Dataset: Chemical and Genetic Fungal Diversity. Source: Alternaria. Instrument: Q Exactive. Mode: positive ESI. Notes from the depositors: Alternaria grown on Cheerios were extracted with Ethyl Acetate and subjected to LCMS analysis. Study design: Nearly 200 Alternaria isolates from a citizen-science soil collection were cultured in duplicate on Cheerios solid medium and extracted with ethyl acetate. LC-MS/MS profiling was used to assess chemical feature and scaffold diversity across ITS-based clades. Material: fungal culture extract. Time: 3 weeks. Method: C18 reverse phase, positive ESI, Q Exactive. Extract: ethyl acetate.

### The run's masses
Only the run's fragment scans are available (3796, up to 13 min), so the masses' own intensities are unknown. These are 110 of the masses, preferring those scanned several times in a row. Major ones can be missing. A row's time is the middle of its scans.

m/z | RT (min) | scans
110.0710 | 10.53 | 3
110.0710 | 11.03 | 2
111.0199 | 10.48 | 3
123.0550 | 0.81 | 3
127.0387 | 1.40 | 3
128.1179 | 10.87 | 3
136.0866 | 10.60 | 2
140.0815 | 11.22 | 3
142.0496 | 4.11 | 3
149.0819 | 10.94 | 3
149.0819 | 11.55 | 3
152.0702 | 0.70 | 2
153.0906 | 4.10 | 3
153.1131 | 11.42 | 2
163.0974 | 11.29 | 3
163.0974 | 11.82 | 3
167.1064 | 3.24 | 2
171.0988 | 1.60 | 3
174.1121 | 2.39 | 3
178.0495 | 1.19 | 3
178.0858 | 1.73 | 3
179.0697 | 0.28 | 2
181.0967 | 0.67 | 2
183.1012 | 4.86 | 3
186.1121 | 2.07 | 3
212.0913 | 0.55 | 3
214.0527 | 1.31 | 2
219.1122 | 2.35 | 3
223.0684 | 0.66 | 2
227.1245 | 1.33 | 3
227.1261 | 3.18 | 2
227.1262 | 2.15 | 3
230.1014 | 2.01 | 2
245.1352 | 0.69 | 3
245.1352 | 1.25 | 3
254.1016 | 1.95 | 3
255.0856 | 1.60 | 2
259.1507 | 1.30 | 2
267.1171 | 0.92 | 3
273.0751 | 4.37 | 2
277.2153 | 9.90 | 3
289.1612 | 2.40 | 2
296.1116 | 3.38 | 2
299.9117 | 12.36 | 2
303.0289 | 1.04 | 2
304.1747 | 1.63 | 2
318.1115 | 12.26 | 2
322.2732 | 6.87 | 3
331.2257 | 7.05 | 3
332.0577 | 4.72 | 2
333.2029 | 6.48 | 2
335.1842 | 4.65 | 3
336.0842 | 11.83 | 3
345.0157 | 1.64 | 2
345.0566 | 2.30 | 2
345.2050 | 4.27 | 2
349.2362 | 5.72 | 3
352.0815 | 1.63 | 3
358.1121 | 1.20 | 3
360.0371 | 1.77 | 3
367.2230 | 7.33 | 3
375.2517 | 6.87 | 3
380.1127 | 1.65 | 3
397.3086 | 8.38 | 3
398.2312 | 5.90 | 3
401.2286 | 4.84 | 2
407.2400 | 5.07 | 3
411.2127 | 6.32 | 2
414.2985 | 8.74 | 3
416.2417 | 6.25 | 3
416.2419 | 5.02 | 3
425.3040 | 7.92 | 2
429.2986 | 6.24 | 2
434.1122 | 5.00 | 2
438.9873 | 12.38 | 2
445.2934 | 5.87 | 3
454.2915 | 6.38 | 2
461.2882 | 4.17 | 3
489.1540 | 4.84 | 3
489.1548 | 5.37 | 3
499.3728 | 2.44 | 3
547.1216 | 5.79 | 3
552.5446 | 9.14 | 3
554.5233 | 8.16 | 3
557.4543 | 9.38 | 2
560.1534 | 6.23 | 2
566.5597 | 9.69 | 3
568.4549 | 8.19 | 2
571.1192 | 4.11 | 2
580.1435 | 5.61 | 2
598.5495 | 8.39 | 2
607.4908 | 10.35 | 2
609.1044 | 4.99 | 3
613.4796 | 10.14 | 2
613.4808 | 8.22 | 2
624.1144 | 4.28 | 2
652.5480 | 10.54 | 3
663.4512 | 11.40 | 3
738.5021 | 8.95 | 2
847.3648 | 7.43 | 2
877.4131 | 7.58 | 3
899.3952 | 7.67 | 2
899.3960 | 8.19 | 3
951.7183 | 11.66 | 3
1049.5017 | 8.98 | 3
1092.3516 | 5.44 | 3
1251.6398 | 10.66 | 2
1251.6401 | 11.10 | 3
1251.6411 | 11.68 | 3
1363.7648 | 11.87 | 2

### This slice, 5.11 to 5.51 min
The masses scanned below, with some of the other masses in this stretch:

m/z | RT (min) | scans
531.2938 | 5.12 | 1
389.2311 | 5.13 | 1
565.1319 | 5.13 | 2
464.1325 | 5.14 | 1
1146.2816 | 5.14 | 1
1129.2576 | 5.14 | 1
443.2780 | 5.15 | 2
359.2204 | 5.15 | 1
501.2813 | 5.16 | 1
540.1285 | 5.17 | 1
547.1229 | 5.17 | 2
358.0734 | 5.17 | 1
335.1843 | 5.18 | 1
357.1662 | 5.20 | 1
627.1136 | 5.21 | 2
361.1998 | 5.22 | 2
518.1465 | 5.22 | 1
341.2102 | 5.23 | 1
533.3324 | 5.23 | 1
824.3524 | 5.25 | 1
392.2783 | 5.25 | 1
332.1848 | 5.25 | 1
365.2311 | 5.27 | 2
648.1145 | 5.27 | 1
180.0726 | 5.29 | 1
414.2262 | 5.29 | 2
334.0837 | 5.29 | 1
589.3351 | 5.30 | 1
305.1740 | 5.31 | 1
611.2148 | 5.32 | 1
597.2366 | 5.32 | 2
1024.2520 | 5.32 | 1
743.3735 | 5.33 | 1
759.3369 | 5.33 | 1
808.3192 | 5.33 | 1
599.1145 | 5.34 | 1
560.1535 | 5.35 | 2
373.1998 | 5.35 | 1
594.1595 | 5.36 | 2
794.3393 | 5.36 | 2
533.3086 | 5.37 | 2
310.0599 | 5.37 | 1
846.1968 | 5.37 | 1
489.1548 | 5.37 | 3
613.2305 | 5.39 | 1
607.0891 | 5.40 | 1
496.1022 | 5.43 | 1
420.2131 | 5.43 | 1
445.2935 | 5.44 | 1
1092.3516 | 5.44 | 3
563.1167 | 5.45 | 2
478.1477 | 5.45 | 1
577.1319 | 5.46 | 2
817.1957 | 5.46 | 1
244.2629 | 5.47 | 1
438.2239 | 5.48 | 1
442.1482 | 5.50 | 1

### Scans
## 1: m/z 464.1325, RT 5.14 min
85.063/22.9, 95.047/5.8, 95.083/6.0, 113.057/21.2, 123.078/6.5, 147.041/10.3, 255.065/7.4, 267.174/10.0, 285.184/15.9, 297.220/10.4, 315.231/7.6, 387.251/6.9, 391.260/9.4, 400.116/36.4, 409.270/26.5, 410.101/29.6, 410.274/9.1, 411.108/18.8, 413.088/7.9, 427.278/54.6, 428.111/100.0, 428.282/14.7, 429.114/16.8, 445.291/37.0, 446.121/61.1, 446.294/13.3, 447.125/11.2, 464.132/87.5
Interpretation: Ion C25H22NO8+, likely [M+H]+ of C25H21NO8; structure open.

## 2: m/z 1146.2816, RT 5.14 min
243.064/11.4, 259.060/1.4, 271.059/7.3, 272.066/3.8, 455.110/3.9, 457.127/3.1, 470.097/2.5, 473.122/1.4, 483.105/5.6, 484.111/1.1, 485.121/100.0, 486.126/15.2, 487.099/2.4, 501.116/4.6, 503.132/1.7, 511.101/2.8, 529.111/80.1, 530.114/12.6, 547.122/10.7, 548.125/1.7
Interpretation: Composition C58H52NO24+; not identified further. Another ion of the same compound would help confirm this.

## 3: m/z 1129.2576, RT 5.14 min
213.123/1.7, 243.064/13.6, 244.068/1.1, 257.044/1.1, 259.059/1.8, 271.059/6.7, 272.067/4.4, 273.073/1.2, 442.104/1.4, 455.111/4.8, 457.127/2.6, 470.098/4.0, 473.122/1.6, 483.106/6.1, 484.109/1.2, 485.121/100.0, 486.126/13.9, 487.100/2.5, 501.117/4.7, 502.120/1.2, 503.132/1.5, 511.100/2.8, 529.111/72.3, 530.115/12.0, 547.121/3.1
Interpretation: Tentative composition C58H49O24+.
Peaks:
  m/z 243.064 C14H11O4+
  m/z 271.059 C15H11O5+
  m/z 455.111 C27H19O7+
  m/z 483.106 C28H19O8+
  m/z 485.121 C28H21O8+
  m/z 501.117 C28H21O9+

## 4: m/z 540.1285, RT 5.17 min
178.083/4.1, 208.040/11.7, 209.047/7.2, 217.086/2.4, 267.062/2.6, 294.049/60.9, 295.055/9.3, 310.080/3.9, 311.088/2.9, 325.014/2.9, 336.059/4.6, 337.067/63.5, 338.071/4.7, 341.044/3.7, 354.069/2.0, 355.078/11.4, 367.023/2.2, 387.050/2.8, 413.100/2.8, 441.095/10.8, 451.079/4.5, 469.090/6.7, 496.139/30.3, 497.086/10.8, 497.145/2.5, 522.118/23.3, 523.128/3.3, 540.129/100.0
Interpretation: Losses from the precursor: H2O to 522.118, CO2 to 496.139.

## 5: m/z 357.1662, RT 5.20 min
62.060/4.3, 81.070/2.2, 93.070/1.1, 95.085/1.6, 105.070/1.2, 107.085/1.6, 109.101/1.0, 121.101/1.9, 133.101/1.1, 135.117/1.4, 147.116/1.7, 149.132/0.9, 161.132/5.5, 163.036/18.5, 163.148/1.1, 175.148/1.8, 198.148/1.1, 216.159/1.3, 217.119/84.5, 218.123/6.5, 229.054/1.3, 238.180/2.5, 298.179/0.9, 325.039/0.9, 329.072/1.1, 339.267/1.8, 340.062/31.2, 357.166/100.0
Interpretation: Ion C19H26NaO5+, likely [M+Na]+ of C19H26O5; structure open.
Peaks:
  m/z 161.132 C12H17+ (loss of C7H9NaO5)
  m/z 163.036 C7H8NaO3+ (loss of C12H18O2)
  m/z 217.119 C12H18NaO2+ (loss of C7H8O3)
  m/z 357.166 precursor

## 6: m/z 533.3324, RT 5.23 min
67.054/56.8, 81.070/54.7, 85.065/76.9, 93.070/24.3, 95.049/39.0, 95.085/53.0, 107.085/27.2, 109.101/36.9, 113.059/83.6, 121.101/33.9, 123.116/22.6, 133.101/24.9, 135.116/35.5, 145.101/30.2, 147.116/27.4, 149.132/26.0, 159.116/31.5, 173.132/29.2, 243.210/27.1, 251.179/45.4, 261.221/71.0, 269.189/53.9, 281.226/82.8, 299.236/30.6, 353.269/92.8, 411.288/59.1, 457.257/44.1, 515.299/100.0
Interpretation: Ion C27H49O10+, likely [M+H]+ of C27H48O10; structure open. This scan alone may not settle the call.
Peaks:
  m/z 67.054 C5H7+
  m/z 81.070 C6H9+
  m/z 85.065 C5H9O+
  m/z 93.070 C7H9+
  m/z 95.049 C6H7O+
  m/z 95.085 C7H11+
  m/z 107.085 C8H11+
  m/z 109.101 C8H13+
  m/z 113.059 C6H9O2+
  m/z 121.101 C9H13+
  m/z 123.116 C9H15+
  m/z 133.101 C10H13+
  m/z 135.116 C10H15+
  m/z 145.101 C11H13+
  m/z 147.116 C11H15+
  m/z 149.132 C11H17+
  m/z 159.116 C12H15+
  m/z 173.132 C13H17+
  m/z 243.210 C18H27+
  m/z 251.179 C19H23+
  m/z 261.221 C18H29O+
  m/z 269.189 C19H25O+
  m/z 281.226 C21H29+

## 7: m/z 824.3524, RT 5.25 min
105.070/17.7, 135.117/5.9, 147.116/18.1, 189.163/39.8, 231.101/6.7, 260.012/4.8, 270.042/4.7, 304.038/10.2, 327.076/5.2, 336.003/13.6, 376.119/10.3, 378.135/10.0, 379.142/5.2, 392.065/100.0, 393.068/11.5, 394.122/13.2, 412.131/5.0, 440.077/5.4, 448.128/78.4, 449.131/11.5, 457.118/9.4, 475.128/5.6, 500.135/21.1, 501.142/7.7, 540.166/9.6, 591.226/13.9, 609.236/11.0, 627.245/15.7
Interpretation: Fragments with one fitting formula: 147.116 C11H15+, 135.117 C10H15+, 105.070 C8H9+.

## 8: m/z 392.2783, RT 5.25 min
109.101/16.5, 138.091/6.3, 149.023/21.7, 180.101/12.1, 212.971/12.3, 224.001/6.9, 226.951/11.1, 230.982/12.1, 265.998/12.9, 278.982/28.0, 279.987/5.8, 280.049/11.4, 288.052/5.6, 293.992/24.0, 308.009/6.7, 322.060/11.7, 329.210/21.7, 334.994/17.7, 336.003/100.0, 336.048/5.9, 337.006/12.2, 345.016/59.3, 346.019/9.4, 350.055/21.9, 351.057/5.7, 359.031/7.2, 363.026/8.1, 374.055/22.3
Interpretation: Composition C23H38NO4+; not identified further. This scan alone may not settle the call.

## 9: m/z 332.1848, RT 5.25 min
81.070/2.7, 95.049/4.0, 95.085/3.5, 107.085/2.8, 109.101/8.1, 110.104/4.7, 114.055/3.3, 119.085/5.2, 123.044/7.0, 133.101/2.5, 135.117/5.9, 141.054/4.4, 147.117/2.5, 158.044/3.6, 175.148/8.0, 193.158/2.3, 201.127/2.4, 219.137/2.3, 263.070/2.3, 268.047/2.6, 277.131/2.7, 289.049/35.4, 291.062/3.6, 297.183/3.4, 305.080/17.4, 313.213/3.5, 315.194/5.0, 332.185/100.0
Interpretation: Tentative composition C19H26NO4+.

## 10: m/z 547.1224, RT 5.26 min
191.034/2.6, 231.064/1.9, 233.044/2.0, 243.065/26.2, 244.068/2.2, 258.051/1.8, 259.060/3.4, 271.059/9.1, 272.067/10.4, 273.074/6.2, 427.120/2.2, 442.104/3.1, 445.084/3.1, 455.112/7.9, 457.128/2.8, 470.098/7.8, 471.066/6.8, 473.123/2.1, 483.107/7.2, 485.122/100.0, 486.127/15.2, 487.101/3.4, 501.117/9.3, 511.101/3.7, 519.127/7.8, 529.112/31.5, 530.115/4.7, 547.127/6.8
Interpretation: Ion C29H23O11+, likely [M+H]+ of C29H22O11; structure open.
Peaks:
  m/z 243.065 C14H11O4+
  m/z 271.059 C15H11O5+
  m/z 272.067 C15H12O5+•
  m/z 273.074 C15H13O5+
  m/z 455.112 C27H19O7+ (loss of C2H4O4)
  m/z 483.107 C28H19O8+ (loss of CH2O2 + H2O)
  m/z 485.122 C28H21O8+ (loss of CH2O3)
  m/z 501.117 C28H21O9+ (loss of CH2O2)
  m/z 519.127 C28H23O10+ (loss of CO)
  m/z 529.112 C29H21O10+ (loss of H2O)
  m/z 547.127 precursor

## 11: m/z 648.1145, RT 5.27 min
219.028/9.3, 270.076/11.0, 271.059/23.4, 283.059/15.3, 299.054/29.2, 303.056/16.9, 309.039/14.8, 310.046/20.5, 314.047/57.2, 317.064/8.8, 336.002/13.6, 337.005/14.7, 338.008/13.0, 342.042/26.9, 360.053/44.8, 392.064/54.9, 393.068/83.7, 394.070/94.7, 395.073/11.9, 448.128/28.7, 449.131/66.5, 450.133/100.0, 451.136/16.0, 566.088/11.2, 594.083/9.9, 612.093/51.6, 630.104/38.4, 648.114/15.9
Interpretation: Losses from the precursor: H2O to 630.104, 2 H2O to 612.093. Candidate ion formulas, none certain: C32H26NO12S+, score 0.66. Top candidate: [M+H]+ of C32H25NO12S. Under C32H26NO12S+: fragments: 630.104 C32H24NO11S+, 612.093 C32H22NO10S+, 594.083 C32H20NO9S+, 566.088 C31H20NO8S+, 450.133 C28H20NO5+, 360.053 C17H14NO6S+, 342.042 C17H12NO5S+, 317.064 C16H13O7+, 314.047 C16H12NO4S+, 309.039 C17H9O6+, 299.054 C16H11O6+, 283.059 C16H11O5+, 271.059 C15H11O5+, 219.028 C11H7O5+.

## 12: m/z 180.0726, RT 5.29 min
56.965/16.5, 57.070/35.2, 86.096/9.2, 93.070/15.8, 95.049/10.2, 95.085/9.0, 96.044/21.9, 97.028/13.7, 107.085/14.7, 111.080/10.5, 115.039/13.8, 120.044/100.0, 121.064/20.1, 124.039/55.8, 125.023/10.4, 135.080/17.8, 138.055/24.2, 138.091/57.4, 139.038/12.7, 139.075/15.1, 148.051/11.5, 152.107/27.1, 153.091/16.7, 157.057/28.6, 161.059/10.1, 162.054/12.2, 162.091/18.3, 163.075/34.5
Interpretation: Fragments with one fitting formula: 107.085 C8H11+, 97.028 C5H5O2+, 96.044 C5H6NO+, 57.070 C4H9+.

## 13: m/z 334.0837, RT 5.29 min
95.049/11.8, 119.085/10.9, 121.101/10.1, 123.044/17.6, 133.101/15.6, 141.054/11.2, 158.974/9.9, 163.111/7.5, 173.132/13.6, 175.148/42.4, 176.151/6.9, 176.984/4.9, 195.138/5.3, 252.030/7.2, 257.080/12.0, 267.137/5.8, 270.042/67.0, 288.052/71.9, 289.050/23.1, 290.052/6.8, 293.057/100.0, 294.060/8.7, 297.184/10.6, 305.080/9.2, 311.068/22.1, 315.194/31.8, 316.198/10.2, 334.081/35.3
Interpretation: Fragments with one fitting formula: 163.111 C11H15O+, 141.054 C7H9O3+, 133.101 C10H13+, 123.044 C7H7O2+, 121.101 C9H13+, 119.085 C9H11+, 95.049 C6H7O+.

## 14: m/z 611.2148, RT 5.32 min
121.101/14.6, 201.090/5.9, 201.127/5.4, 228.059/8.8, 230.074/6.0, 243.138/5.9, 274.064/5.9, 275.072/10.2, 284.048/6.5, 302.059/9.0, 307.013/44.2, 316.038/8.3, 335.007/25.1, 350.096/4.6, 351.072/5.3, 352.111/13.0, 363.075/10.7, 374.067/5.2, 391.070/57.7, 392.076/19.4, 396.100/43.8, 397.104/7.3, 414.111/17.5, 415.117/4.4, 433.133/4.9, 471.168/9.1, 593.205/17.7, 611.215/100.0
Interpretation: Losses from the precursor: H2O to 593.205. Fragments with one fitting formula: 121.101 C9H13+. Candidate ion formulas, none certain: C30H35N4O8S+, score 0.20.

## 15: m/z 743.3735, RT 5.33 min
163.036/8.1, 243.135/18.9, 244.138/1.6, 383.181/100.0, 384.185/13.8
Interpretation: Tentative composition C42H56NaO10+.
Peaks:
  m/z 163.036 C7H8NaO3+
  m/z 243.135 C14H20NaO2+
  m/z 383.181 C21H28NaO5+

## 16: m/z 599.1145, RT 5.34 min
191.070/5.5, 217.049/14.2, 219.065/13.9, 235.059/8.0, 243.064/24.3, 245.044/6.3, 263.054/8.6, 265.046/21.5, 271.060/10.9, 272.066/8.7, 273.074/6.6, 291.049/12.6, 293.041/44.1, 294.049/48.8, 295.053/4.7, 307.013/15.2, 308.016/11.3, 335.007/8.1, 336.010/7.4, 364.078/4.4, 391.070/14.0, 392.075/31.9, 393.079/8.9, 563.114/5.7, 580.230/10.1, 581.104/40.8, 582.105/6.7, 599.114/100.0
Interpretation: Tentative composition C30H24NaO12+. Another ion of the same compound would help confirm this.
Peaks:
  m/z 191.070 C11H11O3+
  m/z 217.049 C12H9O4+
  m/z 219.065 C12H11O4+
  m/z 235.059 C12H11O5+
  m/z 243.064 C14H11O4+
  m/z 245.044 C13H9O5+
  m/z 263.054 C13H11O6+
  m/z 265.046 C14H10NaO4+
  m/z 271.060 C15H11O5+
  m/z 273.074 C15H13O5+
  m/z 291.049 C14H11O7+
  m/z 293.041 C15H10NaO5+
  m/z 294.049 C15H11NaO5+•
  m/z 308.016 C13H8O9+•
  m/z 336.010 C14H8O10+•
  m/z 581.104 C30H22NaO11+ (loss of H2O)
  m/z 599.114 precursor

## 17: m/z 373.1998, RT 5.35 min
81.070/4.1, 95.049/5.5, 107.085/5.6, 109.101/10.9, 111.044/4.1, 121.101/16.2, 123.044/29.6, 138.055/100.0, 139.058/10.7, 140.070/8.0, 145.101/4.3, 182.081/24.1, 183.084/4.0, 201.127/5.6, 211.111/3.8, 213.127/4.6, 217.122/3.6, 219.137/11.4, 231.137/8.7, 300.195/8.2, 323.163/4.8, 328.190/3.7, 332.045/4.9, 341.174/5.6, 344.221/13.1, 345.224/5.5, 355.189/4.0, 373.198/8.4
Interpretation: Composition C22H29O5+; not identified further. Some main peaks are unassigned, so the spectrum may be mixed.

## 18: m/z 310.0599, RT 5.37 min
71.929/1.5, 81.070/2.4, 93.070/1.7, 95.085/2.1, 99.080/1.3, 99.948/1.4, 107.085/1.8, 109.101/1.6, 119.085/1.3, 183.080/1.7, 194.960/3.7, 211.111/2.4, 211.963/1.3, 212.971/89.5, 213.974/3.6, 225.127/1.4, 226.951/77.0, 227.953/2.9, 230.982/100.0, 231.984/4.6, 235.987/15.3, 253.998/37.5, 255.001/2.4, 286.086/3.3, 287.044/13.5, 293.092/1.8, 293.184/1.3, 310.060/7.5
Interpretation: Reads as inorganic or metal-containing ion.

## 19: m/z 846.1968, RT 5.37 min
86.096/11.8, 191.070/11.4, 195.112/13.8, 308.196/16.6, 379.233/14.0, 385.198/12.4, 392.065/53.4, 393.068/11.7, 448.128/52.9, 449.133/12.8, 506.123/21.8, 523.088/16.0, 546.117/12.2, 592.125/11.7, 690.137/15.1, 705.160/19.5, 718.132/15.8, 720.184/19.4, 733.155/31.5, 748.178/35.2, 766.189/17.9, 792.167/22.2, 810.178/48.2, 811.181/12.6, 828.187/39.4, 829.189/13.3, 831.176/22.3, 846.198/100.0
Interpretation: Losses from the precursor: H2O to 828.187, 2 H2O to 810.178, 3 H2O to 792.167. Fragments with one fitting formula: 86.096 C5H12N+.

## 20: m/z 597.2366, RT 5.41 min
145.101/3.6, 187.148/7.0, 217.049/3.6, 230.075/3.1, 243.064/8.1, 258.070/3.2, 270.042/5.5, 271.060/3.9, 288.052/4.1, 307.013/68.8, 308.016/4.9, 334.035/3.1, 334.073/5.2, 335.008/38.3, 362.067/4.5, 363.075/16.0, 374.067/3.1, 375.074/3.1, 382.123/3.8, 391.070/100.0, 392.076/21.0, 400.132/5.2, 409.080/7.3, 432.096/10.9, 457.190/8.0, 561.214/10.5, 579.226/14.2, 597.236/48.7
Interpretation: Losses from the precursor: H2O to 579.226. Candidate ion formulas, none certain: C30H37N4O7S+, score 0.10.

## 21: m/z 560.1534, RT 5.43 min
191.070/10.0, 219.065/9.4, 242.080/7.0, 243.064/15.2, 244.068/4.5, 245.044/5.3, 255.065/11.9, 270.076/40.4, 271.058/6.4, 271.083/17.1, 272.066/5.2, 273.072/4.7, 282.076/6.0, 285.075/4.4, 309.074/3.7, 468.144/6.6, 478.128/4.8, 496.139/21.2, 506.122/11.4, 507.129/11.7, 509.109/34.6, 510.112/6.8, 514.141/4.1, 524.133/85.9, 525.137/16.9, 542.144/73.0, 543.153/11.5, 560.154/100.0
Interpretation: Tentatively COc1cc(O)c2c(c1)C1=CC3=Nc4cc(C)c(-c5cc(OC)cc(O)c5C(=O)O)cc4OC3(O)CC1(C)OC2=O or a related isomer (C30H25NO10, [M+H]+). Likely class: Benzoxazines.
Peaks:
  m/z 191.070 C11H11O3+
  m/z 219.065 C12H11O4+
  m/z 242.080 C14H12NO3+
  m/z 243.064 C14H11O4+
  m/z 245.044 C13H9O5+
  m/z 255.065 C15H11O4+
  m/z 270.076 C15H12NO4+
  m/z 271.083 C15H13NO4+•
  m/z 282.076 C16H12NO4+
  m/z 285.075 C16H13O5+
  m/z 309.074 C18H13O5+
  m/z 468.144 C28H22NO6+ (loss of C2H4O4)
  m/z 478.128 C29H20NO6+
  m/z 496.139 C29H22NO7+ (loss of CH2O2 + H2O)
  m/z 506.122 C30H20NO7+ (loss of 3 H2O)
  m/z 507.129 C30H21NO7+•
  m/z 509.109 C29H19NO8+•
  m/z 524.133 C30H22NO8+ (loss of 2 H2O)
  m/z 542.144 C30H24NO9+ (loss of H2O)
  m/z 543.153 C30H25NO9+•
  m/z 560.154 precursor
Possible structures for C30H25NO10 [M+H]+ (probability):
  COc1cc(O)c2c(c1)C1=CC3=Nc4cc(C)c(-c5cc(OC)cc(O)c5C(=O)O)cc4OC3(O)CC1(C)OC2=O, p=41%
  other, p=59%

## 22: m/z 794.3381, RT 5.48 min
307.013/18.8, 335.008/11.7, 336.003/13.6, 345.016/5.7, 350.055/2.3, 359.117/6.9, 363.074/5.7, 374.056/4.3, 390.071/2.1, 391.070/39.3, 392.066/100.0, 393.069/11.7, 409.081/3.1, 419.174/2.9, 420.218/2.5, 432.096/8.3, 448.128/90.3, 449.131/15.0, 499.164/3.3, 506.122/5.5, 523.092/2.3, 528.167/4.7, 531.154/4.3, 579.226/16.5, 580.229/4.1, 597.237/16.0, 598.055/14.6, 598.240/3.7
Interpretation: Tentative composition C42H52NO14+. Another ion of the same compound would help confirm this.

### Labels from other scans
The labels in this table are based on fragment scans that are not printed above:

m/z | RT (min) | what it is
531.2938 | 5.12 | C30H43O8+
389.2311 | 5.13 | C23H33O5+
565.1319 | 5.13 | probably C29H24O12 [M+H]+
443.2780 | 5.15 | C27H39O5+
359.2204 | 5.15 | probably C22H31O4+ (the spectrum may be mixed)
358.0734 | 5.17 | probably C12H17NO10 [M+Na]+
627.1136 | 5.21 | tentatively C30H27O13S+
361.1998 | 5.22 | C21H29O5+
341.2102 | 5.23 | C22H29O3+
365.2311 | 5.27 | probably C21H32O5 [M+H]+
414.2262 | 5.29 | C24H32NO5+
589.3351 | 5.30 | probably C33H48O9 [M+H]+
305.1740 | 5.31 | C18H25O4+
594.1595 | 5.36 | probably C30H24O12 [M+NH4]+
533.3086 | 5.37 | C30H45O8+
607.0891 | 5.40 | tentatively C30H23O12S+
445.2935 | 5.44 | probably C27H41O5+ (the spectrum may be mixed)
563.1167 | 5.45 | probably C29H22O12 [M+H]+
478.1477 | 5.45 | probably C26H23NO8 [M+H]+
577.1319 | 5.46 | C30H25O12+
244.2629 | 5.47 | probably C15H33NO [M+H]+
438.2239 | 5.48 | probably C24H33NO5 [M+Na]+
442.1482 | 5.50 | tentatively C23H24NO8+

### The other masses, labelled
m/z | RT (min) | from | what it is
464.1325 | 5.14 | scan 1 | probably C25H21NO8 [M+H]+
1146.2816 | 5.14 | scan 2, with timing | probably [2M+NH4]+ of the molecule that gives 565.1319 (C29H24O12)
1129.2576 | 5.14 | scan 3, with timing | probably [2M+H]+ of the molecule that gives 565.1319 (C29H24O12)
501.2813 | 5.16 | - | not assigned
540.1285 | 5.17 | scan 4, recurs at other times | not assigned (perhaps background, or a peak's tail)
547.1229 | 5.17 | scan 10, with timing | probably [M+H-H2O]+ of the molecule that gives 565.1319 (C29H24O12)
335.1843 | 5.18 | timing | probably [M+H]+ of the molecule that gives 357.1662 (C19H26O5)
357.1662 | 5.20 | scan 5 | probably C19H26O5 [M+Na]+
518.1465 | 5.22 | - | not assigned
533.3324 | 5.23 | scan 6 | probably C27H48O10 [M+H]+
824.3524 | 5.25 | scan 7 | not assigned
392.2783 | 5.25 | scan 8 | probably C23H38NO4+
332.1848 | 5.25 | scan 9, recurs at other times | tentatively C19H26NO4+ (perhaps background, or a peak's tail)
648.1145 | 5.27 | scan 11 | not assigned
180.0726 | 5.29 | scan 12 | not assigned
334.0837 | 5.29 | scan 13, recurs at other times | not assigned (perhaps background, or a peak's tail)
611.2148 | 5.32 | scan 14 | not assigned
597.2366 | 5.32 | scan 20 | not assigned
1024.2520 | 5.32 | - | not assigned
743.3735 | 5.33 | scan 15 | tentatively C42H56NaO10+
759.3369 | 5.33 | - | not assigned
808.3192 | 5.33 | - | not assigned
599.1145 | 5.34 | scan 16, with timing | probably [M+Na]+ of the molecule that gives 594.1595 (C30H24O12)
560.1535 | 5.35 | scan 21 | tentatively COc1cc(O)c2c(c1)C1=CC3=Nc4cc(C)c(-c5cc(OC)cc(O)c5C(=O)O)cc4OC3(O)CC1(C)OC2=O or an isomer, C30H25NO10 [M+H]+
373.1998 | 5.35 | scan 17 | probably C22H29O5+ (the spectrum may be mixed)
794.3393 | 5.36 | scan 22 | tentatively C42H52NO14+
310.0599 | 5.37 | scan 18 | probably an inorganic or metal-containing ion
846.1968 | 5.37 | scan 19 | not assigned
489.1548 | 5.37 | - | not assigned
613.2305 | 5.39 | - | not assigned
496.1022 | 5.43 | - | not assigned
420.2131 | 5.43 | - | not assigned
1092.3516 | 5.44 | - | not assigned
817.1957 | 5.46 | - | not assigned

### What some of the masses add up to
- At 5.13 min, 4 masses probably come from one molecule, C29H24O12: 565.1319 [M+H]+, 547.1229 [M+H-H2O]+, 1129.2576 [2M+H]+ and 1146.2816 [2M+NH4]+.
- At 5.20 min, 2 masses probably come from one molecule, C19H26O5: 357.1662 [M+Na]+ and 335.1843 [M+H]+.
- At 5.36 min, 2 masses probably come from one molecule, C30H24O12: 594.1595 [M+NH4]+ and 599.1145 [M+Na]+.